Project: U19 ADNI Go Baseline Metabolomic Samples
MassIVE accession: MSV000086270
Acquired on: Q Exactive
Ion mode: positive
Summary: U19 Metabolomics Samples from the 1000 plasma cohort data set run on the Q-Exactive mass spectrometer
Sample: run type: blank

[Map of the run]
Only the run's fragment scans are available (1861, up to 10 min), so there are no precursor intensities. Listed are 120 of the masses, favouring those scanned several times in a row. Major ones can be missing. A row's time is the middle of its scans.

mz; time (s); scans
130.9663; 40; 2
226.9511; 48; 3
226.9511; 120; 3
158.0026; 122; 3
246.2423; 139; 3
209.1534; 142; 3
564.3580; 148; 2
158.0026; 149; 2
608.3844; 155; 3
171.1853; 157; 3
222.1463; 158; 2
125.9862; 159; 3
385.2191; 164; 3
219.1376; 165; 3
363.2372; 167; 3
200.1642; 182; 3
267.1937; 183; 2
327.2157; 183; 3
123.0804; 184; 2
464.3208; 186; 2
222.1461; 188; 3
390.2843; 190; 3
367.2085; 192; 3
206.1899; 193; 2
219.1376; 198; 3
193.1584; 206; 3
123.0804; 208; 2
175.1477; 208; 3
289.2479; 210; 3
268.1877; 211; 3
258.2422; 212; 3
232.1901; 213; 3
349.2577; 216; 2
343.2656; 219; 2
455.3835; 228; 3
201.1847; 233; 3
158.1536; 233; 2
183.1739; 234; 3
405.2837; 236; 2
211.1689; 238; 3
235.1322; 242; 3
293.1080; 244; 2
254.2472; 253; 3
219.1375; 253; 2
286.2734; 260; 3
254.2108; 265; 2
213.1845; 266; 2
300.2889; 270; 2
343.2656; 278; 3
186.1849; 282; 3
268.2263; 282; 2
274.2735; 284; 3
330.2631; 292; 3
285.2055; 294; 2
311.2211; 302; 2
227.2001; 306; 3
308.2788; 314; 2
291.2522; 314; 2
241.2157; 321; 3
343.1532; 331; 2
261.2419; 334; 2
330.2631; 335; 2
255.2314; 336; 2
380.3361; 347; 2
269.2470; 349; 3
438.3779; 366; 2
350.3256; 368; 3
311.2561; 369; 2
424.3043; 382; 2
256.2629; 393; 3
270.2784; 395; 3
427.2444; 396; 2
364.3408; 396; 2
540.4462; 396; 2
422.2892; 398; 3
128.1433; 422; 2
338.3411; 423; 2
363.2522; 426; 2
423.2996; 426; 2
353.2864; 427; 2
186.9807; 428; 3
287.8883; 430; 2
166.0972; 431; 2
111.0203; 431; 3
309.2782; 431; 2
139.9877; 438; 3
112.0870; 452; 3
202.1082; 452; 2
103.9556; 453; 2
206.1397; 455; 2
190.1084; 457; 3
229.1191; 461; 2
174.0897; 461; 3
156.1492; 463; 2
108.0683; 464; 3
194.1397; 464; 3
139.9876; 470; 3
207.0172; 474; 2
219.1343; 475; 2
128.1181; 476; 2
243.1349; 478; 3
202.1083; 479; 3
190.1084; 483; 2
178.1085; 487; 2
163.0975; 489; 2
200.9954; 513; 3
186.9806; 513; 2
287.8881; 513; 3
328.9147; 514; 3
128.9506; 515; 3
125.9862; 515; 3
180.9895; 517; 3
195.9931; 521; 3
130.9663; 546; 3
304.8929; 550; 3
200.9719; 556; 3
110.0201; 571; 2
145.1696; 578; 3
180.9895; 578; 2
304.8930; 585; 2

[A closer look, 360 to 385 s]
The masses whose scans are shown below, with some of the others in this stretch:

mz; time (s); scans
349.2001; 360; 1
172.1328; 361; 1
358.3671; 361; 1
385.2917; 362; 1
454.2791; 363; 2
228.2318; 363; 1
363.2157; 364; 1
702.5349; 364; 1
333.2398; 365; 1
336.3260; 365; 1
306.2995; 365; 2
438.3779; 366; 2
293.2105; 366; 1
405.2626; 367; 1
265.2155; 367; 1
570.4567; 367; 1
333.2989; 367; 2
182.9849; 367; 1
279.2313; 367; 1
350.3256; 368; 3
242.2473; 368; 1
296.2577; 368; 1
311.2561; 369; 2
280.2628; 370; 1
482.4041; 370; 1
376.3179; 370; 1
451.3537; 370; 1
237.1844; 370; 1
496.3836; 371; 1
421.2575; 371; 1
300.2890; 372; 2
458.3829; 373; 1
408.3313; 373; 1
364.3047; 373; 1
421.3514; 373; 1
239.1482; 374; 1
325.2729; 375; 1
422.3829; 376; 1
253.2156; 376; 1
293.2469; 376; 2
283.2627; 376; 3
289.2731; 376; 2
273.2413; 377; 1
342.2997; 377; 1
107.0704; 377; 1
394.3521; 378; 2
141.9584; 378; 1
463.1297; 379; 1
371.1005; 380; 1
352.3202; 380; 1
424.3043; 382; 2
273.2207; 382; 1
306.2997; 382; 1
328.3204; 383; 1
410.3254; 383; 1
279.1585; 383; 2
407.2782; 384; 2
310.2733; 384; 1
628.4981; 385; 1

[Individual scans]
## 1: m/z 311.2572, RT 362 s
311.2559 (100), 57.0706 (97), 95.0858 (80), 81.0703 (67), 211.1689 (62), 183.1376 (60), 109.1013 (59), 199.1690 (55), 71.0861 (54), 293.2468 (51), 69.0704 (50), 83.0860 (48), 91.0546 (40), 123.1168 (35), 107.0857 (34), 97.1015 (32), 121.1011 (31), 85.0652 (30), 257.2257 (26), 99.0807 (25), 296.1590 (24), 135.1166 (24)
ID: Neutral losses: H2O to 293.2468, 3 H2O to 257.2257. Low-mass fragments fit 109.1013 C8H13+, 107.0857 C8H11+, 99.0807 C6H11O+, 97.1015 C7H13+, 95.0858 C7H11+, 91.0546 C7H7+, 85.0652 C5H9O+, 83.0860 C6H11+, 81.0703 C6H9+, 71.0861 C5H11+, 69.0704 C5H9+.

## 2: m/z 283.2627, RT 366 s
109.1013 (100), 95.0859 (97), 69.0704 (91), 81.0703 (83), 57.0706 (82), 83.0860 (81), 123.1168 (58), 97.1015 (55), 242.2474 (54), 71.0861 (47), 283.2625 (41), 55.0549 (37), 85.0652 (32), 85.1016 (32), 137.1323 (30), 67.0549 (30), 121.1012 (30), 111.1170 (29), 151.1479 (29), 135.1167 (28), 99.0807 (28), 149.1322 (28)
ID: C18H35O2+; most likely C18H34O2 as [M+H]+. No structure assigned.
Annotated peaks: m/z 55.0549 C4H7+ | m/z 57.0706 C4H9+ | m/z 67.0549 C5H7+ | m/z 69.0704 C5H9+ | m/z 71.0861 C5H11+ | m/z 81.0703 C6H9+ | m/z 83.0860 C6H11+ | m/z 85.0652 C5H9O+ loss of C13H26O | m/z 85.1016 C6H13+ loss of C12H22O2 | m/z 95.0859 C7H11+ loss of C11H24O2 | m/z 97.1015 C7H13+ loss of C11H22O2 | m/z 99.0807 C6H11O+ loss of C12H24O | m/z 109.1013 C8H13+ loss of C10H22O2 | m/z 111.1170 C8H15+ loss of C10H20O2 | m/z 137.1323 C10H17+ loss of C8H18O2 | m/z 149.1322 C11H17+ | m/z 151.1479 C11H19+ loss of C7H16O2 | m/z 283.2625 C18H35O2+ precursor

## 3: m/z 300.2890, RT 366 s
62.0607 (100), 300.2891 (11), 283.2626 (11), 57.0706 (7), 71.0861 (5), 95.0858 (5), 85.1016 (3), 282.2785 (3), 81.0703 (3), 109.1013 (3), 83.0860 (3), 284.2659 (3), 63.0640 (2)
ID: Palmitoylethanolamide, C18H37NO2, [M+H]+, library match (level 2). SMILES CCCCCCCCCCCCCCCC(=O)NCCO Chain, branch and double-bond positions are not determined. (Carboximidic acids and derivatives).
Annotated peaks: m/z 57.0706 C4H9+ | m/z 62.0607 C2H8NO+ | m/z 71.0861 C5H11+ | m/z 81.0703 C6H9+ | m/z 83.0860 C6H11+ | m/z 85.1016 C6H13+ | m/z 95.0858 C7H11+ | m/z 109.1013 C8H13+ | m/z 282.2785 C18H36NO+ loss of H2O | m/z 283.2626 C18H35O2+ loss of NH3 | m/z 300.2891 C18H38NO2+ precursor

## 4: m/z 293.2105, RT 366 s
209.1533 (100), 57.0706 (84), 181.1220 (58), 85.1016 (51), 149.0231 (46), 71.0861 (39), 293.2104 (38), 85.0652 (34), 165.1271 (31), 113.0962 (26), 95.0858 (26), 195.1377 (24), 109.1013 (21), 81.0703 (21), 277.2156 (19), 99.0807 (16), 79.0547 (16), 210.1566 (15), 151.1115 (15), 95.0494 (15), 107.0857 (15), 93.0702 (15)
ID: The ion is C18H29O3+.
Annotated peaks: m/z 57.0706 C4H9+ | m/z 71.0861 C5H11+ | m/z 79.0547 C6H7+ | m/z 81.0703 C6H9+ | m/z 85.0652 C5H9O+ | m/z 85.1016 C6H13+ | m/z 93.0702 C7H9+ | m/z 95.0494 C6H7O+ loss of C12H22O2 | m/z 95.0858 C7H11+ loss of C11H18O3 | m/z 99.0807 C6H11O+ loss of C12H18O2 | m/z 107.0857 C8H11+ loss of C10H18O3 | m/z 109.1013 C8H13+ loss of C10H16O3 | m/z 113.0962 C7H13O+ loss of C11H16O2 | m/z 151.1115 C10H15O+ loss of C8H14O2 | m/z 165.1271 C11H17O+ loss of C7H12O2 | m/z 181.1220 C11H17O2+ loss of C7H12O | m/z 195.1377 C12H19O2+ loss of C6H10O | m/z 209.1533 C13H21O2+ loss of C5H8O | m/z 293.2104 C18H29O3+ precursor

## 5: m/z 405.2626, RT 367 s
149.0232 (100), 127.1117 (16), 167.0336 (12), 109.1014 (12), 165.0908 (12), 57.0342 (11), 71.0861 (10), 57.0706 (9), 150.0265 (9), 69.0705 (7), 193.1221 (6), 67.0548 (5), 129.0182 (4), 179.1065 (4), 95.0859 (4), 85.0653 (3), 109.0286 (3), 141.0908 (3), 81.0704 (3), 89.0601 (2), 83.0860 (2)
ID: The ion is C24H37O5+. Likely class: Benzene and substituted derivatives.
Annotated peaks: m/z 57.0342 C3H5O+ | m/z 57.0706 C4H9+ | m/z 67.0548 C5H7+ | m/z 69.0705 C5H9+ | m/z 71.0861 C5H11+ | m/z 109.1014 C8H13+ | m/z 127.1117 C8H15O+ | m/z 129.0182 C5H5O4+ | m/z 149.0232 C8H5O3+ | m/z 165.0908 C10H13O2+ | m/z 167.0336 C8H7O4+ | m/z 193.1221 C12H17O2+

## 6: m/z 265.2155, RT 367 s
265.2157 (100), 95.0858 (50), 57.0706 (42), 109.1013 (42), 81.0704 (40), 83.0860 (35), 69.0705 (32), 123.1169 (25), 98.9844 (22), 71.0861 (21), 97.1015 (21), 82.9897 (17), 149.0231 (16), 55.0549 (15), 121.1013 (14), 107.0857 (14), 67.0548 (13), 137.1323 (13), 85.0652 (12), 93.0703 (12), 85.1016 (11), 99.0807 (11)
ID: The ion is C17H29O2+. Likely class: Fatty Acyls.
Annotated peaks: m/z 55.0549 C4H7+ | m/z 57.0706 C4H9+ | m/z 67.0548 C5H7+ loss of C12H22O2 | m/z 69.0705 C5H9+ loss of C12H20O2 | m/z 71.0861 C5H11+ loss of C12H18O2 | m/z 81.0704 C6H9+ loss of C11H20O2 | m/z 83.0860 C6H11+ loss of C11H18O2 | m/z 85.0652 C5H9O+ loss of C12H20O | m/z 85.1016 C6H13+ loss of C11H16O2 | m/z 93.0703 C7H9+ loss of C10H20O2 | m/z 95.0858 C7H11+ loss of C10H18O2 | m/z 97.1015 C7H13+ loss of C10H16O2 | m/z 99.0807 C6H11O+ loss of C11H18O | m/z 107.0857 C8H11+ loss of C9H18O2 | m/z 109.1013 C8H13+ loss of C9H16O2 | m/z 137.1323 C10H17+ loss of C7H12O2 | m/z 265.2157 C17H29O2+ precursor

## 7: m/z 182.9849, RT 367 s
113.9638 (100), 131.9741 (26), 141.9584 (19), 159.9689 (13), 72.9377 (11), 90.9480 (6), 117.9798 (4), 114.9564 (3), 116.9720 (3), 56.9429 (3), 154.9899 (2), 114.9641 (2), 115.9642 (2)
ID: Reads as inorganic or metal-containing ion.

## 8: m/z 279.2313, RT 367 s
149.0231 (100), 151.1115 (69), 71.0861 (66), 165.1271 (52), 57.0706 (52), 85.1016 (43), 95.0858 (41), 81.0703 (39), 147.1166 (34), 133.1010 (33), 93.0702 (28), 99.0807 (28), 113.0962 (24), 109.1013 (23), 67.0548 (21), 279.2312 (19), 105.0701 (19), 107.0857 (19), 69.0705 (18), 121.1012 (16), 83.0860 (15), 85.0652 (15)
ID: The ion is C18H31O2+.
Annotated peaks: m/z 57.0706 C4H9+ | m/z 67.0548 C5H7+ | m/z 69.0705 C5H9+ | m/z 71.0861 C5H11+ | m/z 81.0703 C6H9+ loss of C12H22O2 | m/z 83.0860 C6H11+ loss of C12H20O2 | m/z 85.0652 C5H9O+ loss of C13H22O | m/z 85.1016 C6H13+ loss of C12H18O2 | m/z 93.0702 C7H9+ loss of C11H22O2 | m/z 95.0858 C7H11+ loss of C11H20O2 | m/z 99.0807 C6H11O+ loss of C12H20O | m/z 105.0701 C8H9+ loss of C10H22O2 | m/z 107.0857 C8H11+ loss of C10H20O2 | m/z 109.1013 C8H13+ loss of C10H18O2 | m/z 113.0962 C7H13O+ loss of C11H18O | m/z 133.1010 C10H13+ loss of C8H18O2 | m/z 147.1166 C11H15+ loss of C7H16O2 | m/z 151.1115 C10H15O+ loss of C8H16O | m/z 165.1271 C11H17O+ loss of C7H14O | m/z 279.2312 C18H31O2+ precursor

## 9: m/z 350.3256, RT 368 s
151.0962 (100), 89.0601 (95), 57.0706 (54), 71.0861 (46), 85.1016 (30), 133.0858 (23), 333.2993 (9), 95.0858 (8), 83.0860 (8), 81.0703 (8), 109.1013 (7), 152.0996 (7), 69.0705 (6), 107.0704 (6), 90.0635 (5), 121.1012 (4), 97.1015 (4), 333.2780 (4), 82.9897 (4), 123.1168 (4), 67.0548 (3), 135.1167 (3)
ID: [M+NH4]+ of C19H40O4; a weak lead is 2-[2-(2-tridecoxyethoxy)ethoxy]ethanol, CCCCCCCCCCCCCOCCOCCOCCO or something close to it. Likely class: Organooxygen compounds.
Annotated peaks: m/z 57.0706 C4H9+ | m/z 69.0705 C5H9+ | m/z 71.0861 C5H11+ | m/z 81.0703 C6H9+ | m/z 83.0860 C6H11+ | m/z 85.1016 C6H13+ | m/z 95.0858 C7H11+ | m/z 97.1015 C7H13+ | m/z 107.0704 C4H11O3+ | m/z 109.1013 C8H13+ | m/z 151.0962 C6H15O4+ loss of C13H29N | m/z 333.2993 C19H41O4+ loss of NH3

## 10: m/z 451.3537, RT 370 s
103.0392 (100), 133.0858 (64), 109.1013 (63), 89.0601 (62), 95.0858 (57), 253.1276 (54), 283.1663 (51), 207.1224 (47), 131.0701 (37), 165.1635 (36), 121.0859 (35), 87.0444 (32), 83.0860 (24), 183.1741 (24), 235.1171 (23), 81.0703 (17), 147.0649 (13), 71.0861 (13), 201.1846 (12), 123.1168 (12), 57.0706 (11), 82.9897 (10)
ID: Best ion formula, uncertain: C26H47N2O4+. The call may need more than this one scan.
Annotated peaks: m/z 57.0706 C4H9+ | m/z 71.0861 C5H11+ | m/z 81.0703 C6H9+ | m/z 83.0860 C6H11+ | m/z 87.0444 C4H7O2+ | m/z 95.0858 C7H11+ | m/z 103.0392 C4H7O3+ | m/z 109.1013 C8H13+ | m/z 131.0701 C6H11O3+ | m/z 147.0649 C6H11O4+ | m/z 165.1635 C12H21+ | m/z 183.1741 C12H23O+ | m/z 201.1846 C12H25O2+ | m/z 283.1663 C14H23N2O4+ loss of C12H24

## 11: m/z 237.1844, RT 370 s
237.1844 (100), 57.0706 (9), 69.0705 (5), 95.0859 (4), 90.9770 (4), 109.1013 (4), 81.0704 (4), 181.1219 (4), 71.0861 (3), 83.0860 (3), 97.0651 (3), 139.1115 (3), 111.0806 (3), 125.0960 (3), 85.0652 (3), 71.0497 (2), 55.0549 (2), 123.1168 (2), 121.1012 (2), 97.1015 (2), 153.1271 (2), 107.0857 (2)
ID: C15H25O2+; most likely C15H24O2 as [M+H]+. No structure assigned.
Annotated peaks: m/z 55.0549 C4H7+ loss of C11H18O2 | m/z 57.0706 C4H9+ loss of C11H16O2 | m/z 69.0705 C5H9+ loss of C10H16O2 | m/z 71.0497 C4H7O+ loss of C11H18O | m/z 71.0861 C5H11+ loss of C10H14O2 | m/z 81.0704 C6H9+ loss of C9H16O2 | m/z 83.0860 C6H11+ loss of C9H14O2 | m/z 85.0652 C5H9O+ loss of C10H16O | m/z 95.0859 C7H11+ loss of C8H14O2 | m/z 97.0651 C6H9O+ loss of C9H16O | m/z 97.1015 C7H13+ loss of C8H12O2 | m/z 107.0857 C8H11+ loss of C7H14O2 | m/z 109.1013 C8H13+ loss of C7H12O2 | m/z 111.0806 C7H11O+ loss of C8H14O | m/z 125.0960 C8H13O+ loss of C7H12O | m/z 139.1115 C9H15O+ loss of C6H10O | m/z 153.1271 C10H17O+ loss of C5H8O | m/z 181.1219 C11H17O2+ loss of C4H8 | m/z 237.1844 C15H25O2+ precursor

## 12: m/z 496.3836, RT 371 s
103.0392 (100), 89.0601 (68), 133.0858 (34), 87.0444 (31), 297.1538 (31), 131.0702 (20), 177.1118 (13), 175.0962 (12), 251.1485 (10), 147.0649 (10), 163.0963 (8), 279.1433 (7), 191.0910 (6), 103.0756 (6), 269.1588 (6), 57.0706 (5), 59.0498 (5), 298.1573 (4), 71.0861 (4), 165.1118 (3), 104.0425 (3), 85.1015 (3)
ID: C25H54NO8+; most likely C25H50O8 as [M+NH4]+. No structure assigned. Likely class: Carboxylic acids and derivatives.
Annotated peaks: m/z 57.0706 C4H9+ | m/z 59.0498 C3H7O+ | m/z 71.0861 C5H11+ | m/z 87.0444 C4H7O2+ | m/z 89.0601 C4H9O2+ | m/z 103.0392 C4H7O3+ | m/z 103.0756 C5H11O2+ | m/z 131.0702 C6H11O3+ | m/z 133.0858 C6H13O3+ | m/z 147.0649 C6H11O4+ | m/z 163.0963 C7H15O4+ | m/z 175.0962 C8H15O4+ | m/z 177.1118 C8H17O4+ | m/z 191.0910 C8H15O5+ | m/z 251.1485 C11H23O6+ | m/z 269.1588 C11H25O7+ | m/z 297.1538 C12H25O8+ loss of C13H29N
Chance of each structure for C25H50O8 [M+NH4]+: 0.07 CCCCCCCCCCCCCOCCOCCOCCOCCOCCOCC(=O)O | 0.03 CCCCCCCCCCCCCOC(=O)COCCOCCOCCOCCOCCO (in silico) | 0.90 not listed

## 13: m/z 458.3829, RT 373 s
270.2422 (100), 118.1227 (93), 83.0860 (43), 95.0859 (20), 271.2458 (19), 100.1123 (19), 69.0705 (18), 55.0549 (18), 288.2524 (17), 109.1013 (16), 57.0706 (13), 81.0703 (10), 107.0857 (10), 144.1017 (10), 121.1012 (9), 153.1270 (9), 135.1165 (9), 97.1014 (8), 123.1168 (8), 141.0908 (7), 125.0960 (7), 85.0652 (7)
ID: C26H52NO5+; most likely C26H51NO5 as [M+H]+. No structure assigned.
Annotated peaks: m/z 55.0549 C4H7+ | m/z 57.0706 C4H9+ | m/z 69.0705 C5H9+ | m/z 81.0703 C6H9+ | m/z 83.0860 C6H11+ | m/z 85.0652 C5H9O+ | m/z 95.0859 C7H11+ | m/z 97.1014 C7H13+ | m/z 100.1123 C6H14N+ | m/z 107.0857 C8H11+ | m/z 109.1013 C8H13+ | m/z 118.1227 C6H16NO+ | m/z 125.0960 C8H13O+ | m/z 141.0908 C8H13O2+ | m/z 144.1017 C7H14NO2+ | m/z 153.1270 C10H17O+ | m/z 270.2422 C16H32NO2+ loss of C10H20O3

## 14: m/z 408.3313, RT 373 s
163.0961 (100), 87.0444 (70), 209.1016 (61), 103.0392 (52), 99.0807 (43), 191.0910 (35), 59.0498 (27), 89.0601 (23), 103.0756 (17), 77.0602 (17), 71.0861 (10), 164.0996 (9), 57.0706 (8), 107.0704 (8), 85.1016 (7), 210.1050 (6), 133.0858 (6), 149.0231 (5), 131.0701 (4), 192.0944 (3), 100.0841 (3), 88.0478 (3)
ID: C21H46NO6+; most likely C21H42O6 as [M+NH4]+. No structure assigned.
Annotated peaks: m/z 57.0706 C4H9+ | m/z 59.0498 C3H7O+ | m/z 71.0861 C5H11+ | m/z 77.0602 C3H9O2+ | m/z 85.1016 C6H13+ | m/z 87.0444 C4H7O2+ | m/z 99.0807 C6H11O+ | m/z 103.0392 C4H7O3+ | m/z 103.0756 C5H11O2+ | m/z 107.0704 C4H11O3+ | m/z 131.0701 C6H11O3+ | m/z 163.0961 C7H15O4+ | m/z 191.0910 C8H15O5+ | m/z 209.1016 C8H17O6+ loss of C13H29N

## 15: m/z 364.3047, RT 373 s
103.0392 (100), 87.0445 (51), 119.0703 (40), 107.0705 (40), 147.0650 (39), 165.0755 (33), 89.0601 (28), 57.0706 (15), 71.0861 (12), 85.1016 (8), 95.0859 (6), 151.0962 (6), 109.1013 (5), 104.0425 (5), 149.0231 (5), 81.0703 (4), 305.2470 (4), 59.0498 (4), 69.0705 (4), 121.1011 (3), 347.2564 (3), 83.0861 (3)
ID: C19H42NO5+; most likely C19H38O5 as [M+NH4]+. No structure assigned.
Annotated peaks: m/z 57.0706 C4H9+ | m/z 71.0861 C5H11+ | m/z 81.0703 C6H9+ | m/z 85.1016 C6H13+ | m/z 87.0445 C4H7O2+ | m/z 95.0859 C7H11+ | m/z 103.0392 C4H7O3+ | m/z 107.0705 C4H11O3+ | m/z 109.1013 C8H13+ | m/z 119.0703 C5H11O3+ | m/z 147.0650 C6H11O4+ | m/z 151.0962 C6H15O4+ | m/z 165.0755 C6H13O5+ loss of C13H29N
Chance of each structure for C19H38O5 [M+NH4]+: 0.36 2-[2-(2-tridecoxyethoxy)ethoxy]acetic acid, CCCCCCCCCCCCCOCCOCCOCC(=O)O | 0.64 not listed

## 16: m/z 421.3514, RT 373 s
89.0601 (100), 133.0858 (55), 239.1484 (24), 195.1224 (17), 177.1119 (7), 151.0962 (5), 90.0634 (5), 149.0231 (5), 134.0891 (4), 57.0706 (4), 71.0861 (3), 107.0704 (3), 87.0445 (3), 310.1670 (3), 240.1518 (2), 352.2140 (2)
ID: C23H49O6+; most likely C23H48O6 as [M+H]+. No structure assigned. Likely class: Organooxygen compounds.
Annotated peaks: m/z 151.0962 C6H15O4+ | m/z 195.1224 C8H19O5+ | m/z 239.1484 C10H23O6+ loss of C13H26
Chance of each structure for C23H48O6 [M+H]+: 0.16 2-[2-[2-[2-(2-tridecoxyethoxy)ethoxy]ethoxy]ethoxy]ethanol, CCCCCCCCCCCCCOCCOCCOCCOCCOCCO | 0.08 CCCCCCCCCCCC(C)OCCOCCOCCOCCOCCO (in silico) | 0.76 not listed

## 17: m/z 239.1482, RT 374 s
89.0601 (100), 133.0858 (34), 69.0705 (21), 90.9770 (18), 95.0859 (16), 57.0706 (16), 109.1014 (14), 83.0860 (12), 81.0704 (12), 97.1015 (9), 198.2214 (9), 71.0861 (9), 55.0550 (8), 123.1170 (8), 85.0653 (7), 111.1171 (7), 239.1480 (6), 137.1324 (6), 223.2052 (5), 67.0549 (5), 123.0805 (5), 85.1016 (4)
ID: [M+H]+ of C10H22O6, probably pentaethylene glycol, OCCOCCOCCOCCOCCO.
Annotated peaks: m/z 55.0550 C4H7+ | m/z 57.0706 C4H9+ loss of C6H14O6 | m/z 67.0549 C5H7+ | m/z 69.0705 C5H9+ | m/z 71.0861 C5H11+ loss of C5H12O6 | m/z 81.0704 C6H9+ | m/z 83.0860 C6H11+ | m/z 85.0653 C5H9O+ | m/z 85.1016 C6H13+ loss of C4H10O6 | m/z 89.0601 C4H9O2+ (piece *CCOCCO) | m/z 95.0859 C7H11+ | m/z 97.1015 C7H13+ | m/z 109.1014 C8H13+ | m/z 111.1171 C8H15+ | m/z 123.0805 C8H11O+ | m/z 133.0858 C6H13O3+ (piece *CCOCCOCCO) | m/z 239.1480 C10H23O6+ precursor
Chance of each structure for C10H22O6 [M+H]+: 0.76 pentaethylene glycol, OCCOCCOCCOCCOCCO | 0.24 not listed

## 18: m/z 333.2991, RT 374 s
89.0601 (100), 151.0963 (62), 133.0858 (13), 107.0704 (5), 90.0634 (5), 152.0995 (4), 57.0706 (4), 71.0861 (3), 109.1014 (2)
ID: Comes out with scan 9, and together they fit one molecule, C19H40O4, as [M+NH4]+ there and [M+H]+ here. [M+H]+ of C19H40O4; probably 2-[2-(2-tridecoxyethoxy)ethoxy]ethanol, CCCCCCCCCCCCCOCCOCCOCCO or a near isomer. Likely class: Organooxygen compounds.
Annotated peaks: m/z 107.0704 C4H11O3+ | m/z 151.0963 C6H15O4+ loss of C13H26

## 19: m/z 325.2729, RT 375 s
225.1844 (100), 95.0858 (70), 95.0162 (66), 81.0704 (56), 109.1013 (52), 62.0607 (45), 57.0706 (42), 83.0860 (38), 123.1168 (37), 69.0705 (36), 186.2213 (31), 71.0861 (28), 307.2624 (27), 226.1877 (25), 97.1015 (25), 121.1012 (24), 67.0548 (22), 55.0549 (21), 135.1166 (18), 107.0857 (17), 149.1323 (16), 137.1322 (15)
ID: The ion is C20H37O3+.
Annotated peaks: m/z 55.0549 C4H7+ | m/z 57.0706 C4H9+ | m/z 67.0548 C5H7+ | m/z 69.0705 C5H9+ | m/z 71.0861 C5H11+ | m/z 81.0704 C6H9+ | m/z 83.0860 C6H11+ | m/z 95.0858 C7H11+ | m/z 97.1015 C7H13+ | m/z 107.0857 C8H11+ | m/z 109.1013 C8H13+ | m/z 137.1322 C10H17+ loss of C10H20O3 | m/z 149.1323 C11H17+ loss of C9H20O3 | m/z 225.1844 C14H25O2+ loss of C6H12O

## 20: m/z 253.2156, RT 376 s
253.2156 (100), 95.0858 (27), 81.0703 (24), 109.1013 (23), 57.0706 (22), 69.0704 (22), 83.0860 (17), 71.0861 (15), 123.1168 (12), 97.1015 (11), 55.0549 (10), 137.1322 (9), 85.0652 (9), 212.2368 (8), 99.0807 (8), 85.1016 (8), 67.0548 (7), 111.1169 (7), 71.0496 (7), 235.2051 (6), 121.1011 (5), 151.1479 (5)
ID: The ion is C16H29O2+. Likely class: Fatty Acyls.
Annotated peaks: m/z 55.0549 C4H7+ loss of C12H22O2 | m/z 57.0706 C4H9+ loss of C12H20O2 | m/z 67.0548 C5H7+ loss of C11H22O2 | m/z 69.0704 C5H9+ loss of C11H20O2 | m/z 71.0496 C4H7O+ loss of C12H22O | m/z 71.0861 C5H11+ loss of C11H18O2 | m/z 81.0703 C6H9+ loss of C10H20O2 | m/z 83.0860 C6H11+ loss of C10H18O2 | m/z 85.0652 C5H9O+ loss of C11H20O | m/z 85.1016 C6H13+ loss of C10H16O2 | m/z 95.0858 C7H11+ loss of C9H18O2 | m/z 97.1015 C7H13+ loss of C9H16O2 | m/z 99.0807 C6H11O+ loss of C10H18O | m/z 109.1013 C8H13+ loss of C8H16O2 | m/z 111.1169 C8H15+ loss of C8H14O2 | m/z 137.1322 C10H17+ loss of C6H12O2 | m/z 151.1479 C11H19+ loss of C5H10O2 | m/z 235.2051 C16H27O+ loss of H2O | m/z 253.2156 C16H29O2+ precursor

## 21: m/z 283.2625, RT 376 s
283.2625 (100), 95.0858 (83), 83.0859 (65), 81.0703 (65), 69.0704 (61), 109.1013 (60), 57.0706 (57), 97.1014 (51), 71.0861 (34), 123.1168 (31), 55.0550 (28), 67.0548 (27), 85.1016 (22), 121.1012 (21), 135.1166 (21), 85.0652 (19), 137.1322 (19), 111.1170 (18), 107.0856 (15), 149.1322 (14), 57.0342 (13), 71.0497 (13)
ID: Elutes with scan 3, and together they fit one molecule, C18H37NO2, as [M+H]+ there and [M+H-NH3]+ here. The ion is then C18H35O2+.
Annotated peaks: m/z 55.0550 C4H7+ | m/z 57.0342 C3H5O+ | m/z 57.0706 C4H9+ | m/z 67.0548 C5H7+ | m/z 69.0704 C5H9+ | m/z 71.0497 C4H7O+ | m/z 71.0861 C5H11+ | m/z 81.0703 C6H9+ | m/z 83.0859 C6H11+ | m/z 85.0652 C5H9O+ loss of C13H26O | m/z 85.1016 C6H13+ loss of C12H22O2 | m/z 95.0858 C7H11+ loss of C11H24O2 | m/z 97.1014 C7H13+ loss of C11H22O2 | m/z 107.0856 C8H11+ | m/z 109.1013 C8H13+ loss of C10H22O2 | m/z 111.1170 C8H15+ loss of C10H20O2 | m/z 137.1322 C10H17+ loss of C8H18O2 | m/z 149.1322 C11H17+ | m/z 283.2625 C18H35O2+ precursor

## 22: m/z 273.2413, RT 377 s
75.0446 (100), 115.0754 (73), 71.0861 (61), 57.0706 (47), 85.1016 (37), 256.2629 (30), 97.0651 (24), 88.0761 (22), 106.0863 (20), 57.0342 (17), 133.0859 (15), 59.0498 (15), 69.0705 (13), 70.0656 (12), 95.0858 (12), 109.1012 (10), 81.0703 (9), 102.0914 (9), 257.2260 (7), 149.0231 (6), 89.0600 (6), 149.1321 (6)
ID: Low-mass fragments fit 133.0859 C6H13O3+, 115.0754 C6H11O2+, 89.0600 C4H9O2+, 85.1016 C6H13+, 75.0446 C3H7O2+, 71.0861 C5H11+, 70.0656 C4H8N+.

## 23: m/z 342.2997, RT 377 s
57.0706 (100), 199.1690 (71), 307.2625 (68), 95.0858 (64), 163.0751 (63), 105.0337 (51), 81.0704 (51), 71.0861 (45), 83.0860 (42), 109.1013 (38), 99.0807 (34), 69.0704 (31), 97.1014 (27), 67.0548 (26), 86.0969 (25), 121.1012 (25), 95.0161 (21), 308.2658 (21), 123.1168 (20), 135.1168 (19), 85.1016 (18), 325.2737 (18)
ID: The ion is C20H40NO3+.
Annotated peaks: m/z 57.0706 C4H9+ | m/z 67.0548 C5H7+ | m/z 69.0704 C5H9+ | m/z 71.0861 C5H11+ | m/z 81.0704 C6H9+ | m/z 83.0860 C6H11+ | m/z 85.1016 C6H13+ | m/z 95.0858 C7H11+ | m/z 97.1014 C7H13+ | m/z 99.0807 C6H11O+ | m/z 105.0337 C7H5O+ | m/z 109.1013 C8H13+ | m/z 199.1690 C12H23O2+ loss of C8H17NO | m/z 325.2737 C20H37O3+ loss of NH3

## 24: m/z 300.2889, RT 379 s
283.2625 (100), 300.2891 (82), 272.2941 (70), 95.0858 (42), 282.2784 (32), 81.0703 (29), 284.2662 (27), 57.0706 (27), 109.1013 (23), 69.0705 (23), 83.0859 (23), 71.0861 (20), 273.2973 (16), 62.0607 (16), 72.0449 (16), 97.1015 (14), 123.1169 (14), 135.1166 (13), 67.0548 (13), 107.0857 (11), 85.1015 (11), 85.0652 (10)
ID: The ion is C18H38NO2+.
Annotated peaks: m/z 57.0706 C4H9+ | m/z 62.0607 C2H8NO+ | m/z 67.0548 C5H7+ | m/z 69.0705 C5H9+ | m/z 71.0861 C5H11+ | m/z 72.0449 C3H6NO+ | m/z 81.0703 C6H9+ | m/z 83.0859 C6H11+ | m/z 85.0652 C5H9O+ | m/z 85.1015 C6H13+ | m/z 95.0858 C7H11+ | m/z 97.1015 C7H13+ | m/z 107.0857 C8H11+ | m/z 109.1013 C8H13+ | m/z 272.2941 C17H38NO+ loss of CO | m/z 282.2784 C18H36NO+ loss of H2O | m/z 283.2625 C18H35O2+ loss of NH3 | m/z 300.2891 C18H38NO2+ precursor
Chance of each structure for C18H37NO2 [M+H]+: 0.16 Palmitoylethanolamide, CCCCCCCCCCCCCCCC(=O)NCCO | 0.04 2-aminoethyl hexadecanoate, CCCCCCCCCCCCCCCC(=O)OCCN | 0.80 not listed

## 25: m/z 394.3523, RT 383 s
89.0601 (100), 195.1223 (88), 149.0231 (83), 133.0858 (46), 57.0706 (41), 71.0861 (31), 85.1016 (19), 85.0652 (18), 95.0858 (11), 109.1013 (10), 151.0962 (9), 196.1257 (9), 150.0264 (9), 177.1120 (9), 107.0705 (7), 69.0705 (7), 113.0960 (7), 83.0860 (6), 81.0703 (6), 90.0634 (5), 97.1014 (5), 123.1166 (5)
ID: C21H48NO5+; most likely C21H44O5 as [M+NH4]+. No structure assigned. Likely class: Organooxygen compounds. This scan alone may not settle the call.
Annotated peaks: m/z 57.0706 C4H9+ | m/z 69.0705 C5H9+ | m/z 71.0861 C5H11+ | m/z 81.0703 C6H9+ | m/z 83.0860 C6H11+ | m/z 85.0652 C5H9O+ | m/z 85.1016 C6H13+ | m/z 95.0858 C7H11+ | m/z 97.1014 C7H13+ | m/z 107.0705 C4H11O3+ | m/z 109.1013 C8H13+ | m/z 113.0960 C7H13O+ | m/z 151.0962 C6H15O4+ | m/z 195.1223 C8H19O5+ loss of C13H29N
Chance of each structure for C21H44O5 [M+NH4]+: 0.12 2-[2-[2-(2-tridecoxyethoxy)ethoxy]ethoxy]ethanol, CCCCCCCCCCCCCOCCOCCOCCOCCO | 0.06 2-[2-[2-(2-tridecan-7-yloxyethoxy)ethoxy]ethoxy]ethanol, CCCCCCC(CCCCCC)OCCOCCOCCOCCO | 0.04 CCCCCCCCCCCC(C)OCCOCCOCCOCCO (in silico) | 0.78 not listed

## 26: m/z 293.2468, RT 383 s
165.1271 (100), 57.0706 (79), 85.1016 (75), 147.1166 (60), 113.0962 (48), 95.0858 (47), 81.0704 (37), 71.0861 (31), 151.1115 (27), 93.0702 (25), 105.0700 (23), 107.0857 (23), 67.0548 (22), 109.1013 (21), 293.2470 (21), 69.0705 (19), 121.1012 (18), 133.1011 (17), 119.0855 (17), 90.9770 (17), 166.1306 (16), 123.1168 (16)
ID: The ion is C19H33O2+.
Annotated peaks: m/z 57.0706 C4H9+ | m/z 67.0548 C5H7+ | m/z 69.0705 C5H9+ | m/z 71.0861 C5H11+ | m/z 81.0704 C6H9+ | m/z 85.1016 C6H13+ | m/z 93.0702 C7H9+ | m/z 95.0858 C7H11+ loss of C12H22O2 | m/z 105.0700 C8H9+ loss of C11H24O2 | m/z 107.0857 C8H11+ loss of C11H22O2 | m/z 109.1013 C8H13+ loss of C11H20O2 | m/z 113.0962 C7H13O+ loss of C12H20O | m/z 119.0855 C9H11+ loss of C10H22O2 | m/z 133.1011 C10H13+ loss of C9H20O2 | m/z 147.1166 C11H15+ loss of C8H18O2 | m/z 151.1115 C10H15O+ loss of C9H18O | m/z 165.1271 C11H17O+ loss of C8H16O | m/z 293.2470 C19H33O2+ precursor

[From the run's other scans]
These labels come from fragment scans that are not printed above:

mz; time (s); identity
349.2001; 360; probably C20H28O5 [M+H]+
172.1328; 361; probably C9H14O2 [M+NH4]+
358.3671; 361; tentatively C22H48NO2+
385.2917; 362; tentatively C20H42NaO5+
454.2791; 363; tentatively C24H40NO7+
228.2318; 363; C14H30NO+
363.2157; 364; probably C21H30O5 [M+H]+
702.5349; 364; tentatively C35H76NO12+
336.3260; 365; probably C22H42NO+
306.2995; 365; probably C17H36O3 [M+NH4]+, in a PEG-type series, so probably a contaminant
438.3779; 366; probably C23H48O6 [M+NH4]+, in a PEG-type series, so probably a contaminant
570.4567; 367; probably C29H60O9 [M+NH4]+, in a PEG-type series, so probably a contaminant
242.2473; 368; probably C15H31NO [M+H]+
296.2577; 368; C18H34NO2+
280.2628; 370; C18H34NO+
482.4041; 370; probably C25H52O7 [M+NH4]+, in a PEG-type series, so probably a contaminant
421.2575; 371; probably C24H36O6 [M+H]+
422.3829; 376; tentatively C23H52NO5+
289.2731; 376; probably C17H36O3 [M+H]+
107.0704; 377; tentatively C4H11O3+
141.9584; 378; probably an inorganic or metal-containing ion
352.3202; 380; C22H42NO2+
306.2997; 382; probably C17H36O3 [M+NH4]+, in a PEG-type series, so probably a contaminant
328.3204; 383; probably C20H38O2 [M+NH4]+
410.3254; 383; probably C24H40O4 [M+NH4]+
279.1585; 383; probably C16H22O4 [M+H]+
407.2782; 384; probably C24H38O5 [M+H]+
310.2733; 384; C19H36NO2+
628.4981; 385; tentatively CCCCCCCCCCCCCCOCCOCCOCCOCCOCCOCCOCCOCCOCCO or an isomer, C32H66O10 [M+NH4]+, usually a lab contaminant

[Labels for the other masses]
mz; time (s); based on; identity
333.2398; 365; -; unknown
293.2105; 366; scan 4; C18H29O3+
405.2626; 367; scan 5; C24H37O5+
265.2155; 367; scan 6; C17H29O2+
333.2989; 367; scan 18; likely 2-[2-(2-tridecoxyethoxy)ethoxy]ethanol or an isomer, C19H40O4 [M+H]+, usually a lab contaminant
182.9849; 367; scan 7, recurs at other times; probably an inorganic or metal-containing ion (perhaps background, or a peak's tail)
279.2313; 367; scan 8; C18H31O2+
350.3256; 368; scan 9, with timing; probably [M+NH4]+ of the molecule that gives 333.2989 (likely 2-[2-(2-tridecoxyethoxy)ethoxy]ethanol or an isomer), usually a lab contaminant
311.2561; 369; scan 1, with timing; probably [M+Na]+ of the molecule that gives 306.2995 (C17H36O3), in a PEG-type series, so probably a contaminant
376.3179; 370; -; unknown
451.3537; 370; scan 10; tentatively C26H47N2O4+
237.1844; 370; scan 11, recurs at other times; probably C15H24O2 [M+H]+ (perhaps background, or a peak's tail)
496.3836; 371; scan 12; probably C25H50O8 [M+NH4]+
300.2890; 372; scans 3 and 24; putatively Palmitoylethanolamide or an isomer, C18H37NO2 [M+H]+
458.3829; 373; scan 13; probably C26H51NO5 [M+H]+
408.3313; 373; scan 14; probably C21H42O6 [M+NH4]+
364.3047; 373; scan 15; probably C19H38O5 [M+NH4]+
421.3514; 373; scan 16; probably C23H48O6 [M+H]+
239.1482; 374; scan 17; likely pentaethylene glycol, C10H22O6 [M+H]+, usually a lab contaminant
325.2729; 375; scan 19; C20H37O3+
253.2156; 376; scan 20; C16H29O2+
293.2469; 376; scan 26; C19H33O2+
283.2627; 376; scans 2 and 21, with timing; probably [M+H-NH3]+ of the molecule that gives 300.2890 (putatively Palmitoylethanolamide or an isomer)
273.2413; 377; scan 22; unknown
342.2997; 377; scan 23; C20H40NO3+
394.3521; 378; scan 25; probably C21H44O5 [M+NH4]+, in a PEG-type series, so probably a contaminant
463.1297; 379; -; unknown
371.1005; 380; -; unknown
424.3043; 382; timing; probably [M+NH4]+ of the molecule that gives 407.2782 (C24H38O5)
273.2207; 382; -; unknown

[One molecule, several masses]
- At 365 s, 2 masses probably come from one molecule, C17H36O3, in a PEG-type series, so probably a contaminant: 306.2995 [M+NH4]+ and 311.2561 [M+Na]+.
- At 367 s, 2 masses probably come from one molecule, likely 2-[2-(2-tridecoxyethoxy)ethoxy]ethanol or an isomer (C19H40O4), usually a lab contaminant: 333.2989 [M+H]+ and 350.3256 [M+NH4]+.
- At 372 s, 2 masses probably come from one molecule, putatively Palmitoylethanolamide or an isomer (C18H37NO2): 300.2890 [M+H]+ and 283.2627 [M+H-NH3]+.
- At 384 s, 2 masses probably come from one molecule, C24H38O5: 407.2782 [M+H]+ and 424.3043 [M+NH4]+.